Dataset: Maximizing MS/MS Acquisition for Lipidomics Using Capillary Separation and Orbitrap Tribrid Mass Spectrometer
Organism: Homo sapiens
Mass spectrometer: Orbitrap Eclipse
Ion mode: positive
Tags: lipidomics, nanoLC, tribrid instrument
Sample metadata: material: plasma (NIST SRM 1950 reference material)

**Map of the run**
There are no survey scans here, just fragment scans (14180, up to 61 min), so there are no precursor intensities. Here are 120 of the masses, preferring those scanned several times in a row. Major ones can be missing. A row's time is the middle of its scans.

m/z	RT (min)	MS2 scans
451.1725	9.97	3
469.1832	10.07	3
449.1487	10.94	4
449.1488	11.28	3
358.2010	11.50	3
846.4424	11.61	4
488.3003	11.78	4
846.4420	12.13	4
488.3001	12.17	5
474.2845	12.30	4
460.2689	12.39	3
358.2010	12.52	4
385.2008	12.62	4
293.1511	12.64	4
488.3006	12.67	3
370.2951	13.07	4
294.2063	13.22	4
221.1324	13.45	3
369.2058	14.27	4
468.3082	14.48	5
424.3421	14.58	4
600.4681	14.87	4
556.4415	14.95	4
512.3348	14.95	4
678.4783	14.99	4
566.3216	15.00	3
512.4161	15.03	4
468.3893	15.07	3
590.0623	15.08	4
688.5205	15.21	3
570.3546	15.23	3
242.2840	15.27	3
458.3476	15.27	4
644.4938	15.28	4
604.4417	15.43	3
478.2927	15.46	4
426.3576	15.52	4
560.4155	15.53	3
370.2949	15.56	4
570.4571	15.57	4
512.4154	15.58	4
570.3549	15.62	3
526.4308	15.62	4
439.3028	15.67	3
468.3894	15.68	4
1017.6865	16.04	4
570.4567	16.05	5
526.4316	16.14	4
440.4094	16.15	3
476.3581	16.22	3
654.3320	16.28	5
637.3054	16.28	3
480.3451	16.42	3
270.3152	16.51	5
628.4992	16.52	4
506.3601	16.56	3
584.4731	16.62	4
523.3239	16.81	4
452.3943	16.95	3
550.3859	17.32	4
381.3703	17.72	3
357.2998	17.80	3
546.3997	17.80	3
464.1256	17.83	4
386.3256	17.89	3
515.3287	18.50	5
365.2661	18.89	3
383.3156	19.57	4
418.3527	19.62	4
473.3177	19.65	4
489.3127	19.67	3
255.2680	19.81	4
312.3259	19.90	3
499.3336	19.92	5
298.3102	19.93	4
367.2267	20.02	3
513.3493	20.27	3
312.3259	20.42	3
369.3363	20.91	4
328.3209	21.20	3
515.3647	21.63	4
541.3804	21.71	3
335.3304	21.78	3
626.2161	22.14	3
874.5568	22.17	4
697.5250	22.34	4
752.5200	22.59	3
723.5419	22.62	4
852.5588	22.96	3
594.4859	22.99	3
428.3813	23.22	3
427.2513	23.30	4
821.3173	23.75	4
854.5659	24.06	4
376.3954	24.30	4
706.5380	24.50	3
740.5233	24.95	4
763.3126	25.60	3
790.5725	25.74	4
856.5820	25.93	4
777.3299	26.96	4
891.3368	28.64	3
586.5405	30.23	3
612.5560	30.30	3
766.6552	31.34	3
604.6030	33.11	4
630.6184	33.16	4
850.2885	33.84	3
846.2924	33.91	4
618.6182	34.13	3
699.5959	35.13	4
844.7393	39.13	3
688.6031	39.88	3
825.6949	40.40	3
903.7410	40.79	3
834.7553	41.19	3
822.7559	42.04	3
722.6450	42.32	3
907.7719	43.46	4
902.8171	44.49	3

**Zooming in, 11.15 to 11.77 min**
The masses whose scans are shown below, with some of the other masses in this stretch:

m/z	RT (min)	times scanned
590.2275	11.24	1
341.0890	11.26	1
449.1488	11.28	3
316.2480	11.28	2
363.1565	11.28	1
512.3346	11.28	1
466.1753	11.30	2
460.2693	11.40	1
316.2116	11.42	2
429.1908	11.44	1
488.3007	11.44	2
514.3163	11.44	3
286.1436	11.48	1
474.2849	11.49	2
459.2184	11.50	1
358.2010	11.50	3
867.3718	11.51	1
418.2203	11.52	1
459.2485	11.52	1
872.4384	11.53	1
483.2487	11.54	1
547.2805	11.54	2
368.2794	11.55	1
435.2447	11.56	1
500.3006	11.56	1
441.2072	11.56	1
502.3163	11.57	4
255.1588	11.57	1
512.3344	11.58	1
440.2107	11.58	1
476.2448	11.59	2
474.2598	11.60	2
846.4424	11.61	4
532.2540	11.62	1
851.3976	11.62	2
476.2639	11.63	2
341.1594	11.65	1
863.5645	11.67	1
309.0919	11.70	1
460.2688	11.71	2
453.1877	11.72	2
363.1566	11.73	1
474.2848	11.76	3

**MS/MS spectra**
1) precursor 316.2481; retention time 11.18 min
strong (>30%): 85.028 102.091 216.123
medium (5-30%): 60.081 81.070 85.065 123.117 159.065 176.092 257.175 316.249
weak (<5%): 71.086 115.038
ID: [M+H]+ of CAR 10:0, C17H33NO4 (rule-based lipid annotation).
Peak assignments:
  316.249 C17H34NO4+ (precursor)
  216.123 C10H18NO4+
  176.092 C7H14NO4+
  159.065 C7H11O4+
  123.117 C9H15+
  115.038 C5H7O3+
  102.091 C5H12NO+
  85.065 C5H9O+
  85.028 C4H5O2+
  81.070 C6H9+
  71.086 C5H11+
  60.081 C3H10N+

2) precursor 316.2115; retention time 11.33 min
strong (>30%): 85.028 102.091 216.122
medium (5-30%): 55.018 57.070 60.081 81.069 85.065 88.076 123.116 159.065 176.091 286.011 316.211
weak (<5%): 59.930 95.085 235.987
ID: acylcarnitine; CAR 9:1;O; C16H29NO5; [M+H]+.
Peak assignments:
  316.211 C16H30NO5+ (precursor)
  216.122 C10H18NO4+
  176.091 C7H14NO4+
  159.065 C7H11O4+
  123.116 C9H15+
  102.091 C5H12NO+
  95.085 C7H11+
  88.076 C4H10NO+
  85.065 C5H9O+
  85.028 C4H5O2+
  81.069 C6H9+
  60.081 C3H10N+
  57.070 C4H9+
  55.018 C3H3O+

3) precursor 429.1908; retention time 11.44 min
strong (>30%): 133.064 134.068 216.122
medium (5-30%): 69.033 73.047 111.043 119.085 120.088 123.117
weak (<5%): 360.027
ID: Low-mass fragments fit 123.117 C9H15+, 119.085 C9H11+, 111.043 C6H7O2+, 69.033 C4H5O+.

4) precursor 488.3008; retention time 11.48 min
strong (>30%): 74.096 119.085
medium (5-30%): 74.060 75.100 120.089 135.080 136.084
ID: Best ion formula, uncertain: C28H42NO6+. This scan alone may not settle the call. Confidence 0.69.
Peak assignments:
  135.080 C9H11O+
  119.085 C9H11+
  74.096 C4H12N+
  74.060 C3H8NO+

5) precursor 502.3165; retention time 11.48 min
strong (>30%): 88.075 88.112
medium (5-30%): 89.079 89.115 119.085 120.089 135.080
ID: Low-mass fragments fit 135.080 C9H11O+, 119.085 C9H11+, 88.112 C5H14N+, 88.075 C4H10NO+.

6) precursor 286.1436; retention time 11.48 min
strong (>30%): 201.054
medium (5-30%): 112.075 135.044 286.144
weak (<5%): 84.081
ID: [M+H]+, C17H19NO3, O=C(C=CC=Cc1ccc2c(c1)OCO2)N1CCCCC1, Piperine [level 2]. Belongs to Alkaloids and derivatives.
Peak assignments:
  286.144 C17H20NO3+ (precursor)
  201.054 C12H9O3+ (loss of C5H11N)
  135.044 C8H7O2+
  112.075 C6H10NO+
  84.081 C5H10N+ tetrahydropyridinium (piperidine type)

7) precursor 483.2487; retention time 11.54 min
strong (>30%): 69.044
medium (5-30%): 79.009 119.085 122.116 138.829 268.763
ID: Low-mass fragments fit 119.085 C9H11+, 69.044 C3H5N2+. Ranked ion formulas (unconfirmed): C27H35N2O6+, score 0.14.

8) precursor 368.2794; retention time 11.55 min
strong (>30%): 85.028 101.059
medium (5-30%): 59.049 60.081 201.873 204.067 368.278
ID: Ion formula C21H38NO4+; adduct and structure open. Confidence 1.00. Class: Fatty Acyls.
Peak assignments:
  368.278 C21H38NO4+ (precursor)
  101.059 C5H9O2+
  85.028 C4H5O2+
  60.081 C3H10N+
  59.049 C3H7O+

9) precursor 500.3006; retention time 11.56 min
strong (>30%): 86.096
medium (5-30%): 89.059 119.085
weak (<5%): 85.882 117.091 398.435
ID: Ranked ion formulas (unconfirmed): C29H42NO6+, score 0.77. Under C29H42NO6+: peaks explained: 119.085 C9H11+, 117.091 C6H13O2+, 86.096 C5H12N+.

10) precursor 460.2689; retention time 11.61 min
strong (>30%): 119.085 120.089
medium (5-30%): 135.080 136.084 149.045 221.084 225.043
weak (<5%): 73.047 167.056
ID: Low-mass fragments fit 135.080 C9H11O+, 119.085 C9H11+.

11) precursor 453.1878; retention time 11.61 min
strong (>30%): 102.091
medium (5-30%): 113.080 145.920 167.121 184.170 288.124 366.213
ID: Best ion formula, uncertain: C24H30NaO7+. This ion alone may not settle the call. Much of the strong signal is not assigned to this ion.

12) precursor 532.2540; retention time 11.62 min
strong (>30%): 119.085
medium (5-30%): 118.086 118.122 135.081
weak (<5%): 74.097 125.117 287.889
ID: Ranked ion formulas (unconfirmed): C28H38NO9+, score 0.76. Under C28H38NO9+: assigned ions: 135.081 C9H11O+, 119.085 C9H11+.

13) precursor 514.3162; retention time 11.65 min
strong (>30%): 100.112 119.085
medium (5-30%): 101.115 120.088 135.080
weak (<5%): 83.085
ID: Best ion formula, uncertain: C30H44NO6+. Confidence 0.81.
Peak assignments:
  135.080 C9H11O+
  119.085 C9H11+
  100.112 C6H14N+
  83.085 C6H11+

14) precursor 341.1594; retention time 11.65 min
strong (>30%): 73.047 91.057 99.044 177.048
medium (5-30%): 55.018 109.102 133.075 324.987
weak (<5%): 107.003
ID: Best ion formula, uncertain: C17H25O7+. This ion alone may not settle the call. Much of the strong signal is not assigned to this ion.

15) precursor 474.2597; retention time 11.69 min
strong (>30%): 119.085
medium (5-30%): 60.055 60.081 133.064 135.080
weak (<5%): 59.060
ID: Ranked ion formulas (unconfirmed): C25H36N3O6+, score 0.50. The first would be C25H35N3O6 as [M+H]+. Under C25H36N3O6+: peaks explained: 135.080 C9H11O+, 133.064 C9H9O+, 119.085 C9H11+, 60.081 C3H10N+, 59.060 C2H7N2+.

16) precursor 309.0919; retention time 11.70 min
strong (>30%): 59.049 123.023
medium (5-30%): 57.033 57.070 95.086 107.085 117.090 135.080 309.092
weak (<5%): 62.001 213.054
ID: Ranked ion formulas (unconfirmed): C19H14FO3+, score 0.90. Under C19H14FO3+: fragment formulas: 213.054 C13H9O3+, 59.049 C3H7O+, 57.033 C3H5O+.

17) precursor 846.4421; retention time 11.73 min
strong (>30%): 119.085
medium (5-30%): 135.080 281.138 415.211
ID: Best ion formula, uncertain: C48H64NO12+. This ion alone may not settle the call. Confidence 0.77.
Peak assignments:
  415.211 C24H31O6+
  281.138 C15H21O5+
  135.080 C9H11O+
  119.085 C9H11+

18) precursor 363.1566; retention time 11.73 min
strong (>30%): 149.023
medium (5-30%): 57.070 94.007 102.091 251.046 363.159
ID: Best ion formula, uncertain: C21H24NaO4+. Confidence 0.68.
Peak assignments:
  363.159 C21H24NaO4+ (precursor)
  149.023 C8H5O3+
  57.070 C4H9+

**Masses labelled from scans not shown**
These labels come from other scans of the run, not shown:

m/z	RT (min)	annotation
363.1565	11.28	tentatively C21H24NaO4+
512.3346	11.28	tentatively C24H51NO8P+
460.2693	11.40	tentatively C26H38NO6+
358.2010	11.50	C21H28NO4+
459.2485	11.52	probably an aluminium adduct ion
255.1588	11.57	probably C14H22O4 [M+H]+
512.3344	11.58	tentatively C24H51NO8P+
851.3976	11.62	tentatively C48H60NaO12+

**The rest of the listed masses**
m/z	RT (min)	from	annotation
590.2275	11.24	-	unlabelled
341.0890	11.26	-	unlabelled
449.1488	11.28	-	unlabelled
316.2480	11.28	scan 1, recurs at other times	CAR 10:0, C17H33NO4 [M+H]+ (perhaps background, or a peak's tail)
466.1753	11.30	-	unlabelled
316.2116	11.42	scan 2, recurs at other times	CAR 9:1;O, C16H29NO5 [M+H]+ (perhaps background, or a peak's tail)
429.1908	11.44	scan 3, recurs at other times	unlabelled (perhaps background, or a peak's tail)
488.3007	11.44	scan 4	tentatively C28H42NO6+
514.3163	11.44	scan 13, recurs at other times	tentatively C30H44NO6+ (perhaps background, or a peak's tail)
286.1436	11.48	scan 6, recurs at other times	putatively Piperine, C17H19NO3 [M+H]+ (perhaps background, or a peak's tail)
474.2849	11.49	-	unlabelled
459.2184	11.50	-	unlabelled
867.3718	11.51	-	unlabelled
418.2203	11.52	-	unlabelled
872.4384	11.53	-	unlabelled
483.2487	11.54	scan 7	unlabelled
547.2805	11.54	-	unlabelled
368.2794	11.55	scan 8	C21H38NO4+
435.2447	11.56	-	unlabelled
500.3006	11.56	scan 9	unlabelled
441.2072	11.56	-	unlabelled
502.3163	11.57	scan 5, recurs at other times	unlabelled (perhaps background, or a peak's tail)
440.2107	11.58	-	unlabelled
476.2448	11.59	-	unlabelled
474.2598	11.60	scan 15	unlabelled
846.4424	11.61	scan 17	tentatively C48H64NO12+
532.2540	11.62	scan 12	unlabelled
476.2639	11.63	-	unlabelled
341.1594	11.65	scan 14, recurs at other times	tentatively C17H25O7+ (the spectrum may be mixed) (perhaps background, or a peak's tail)
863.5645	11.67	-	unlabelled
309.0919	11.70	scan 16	unlabelled
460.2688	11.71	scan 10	unlabelled
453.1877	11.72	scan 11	tentatively C24H30NaO7+ (the spectrum may be mixed)
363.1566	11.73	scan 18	tentatively C21H24NaO4+
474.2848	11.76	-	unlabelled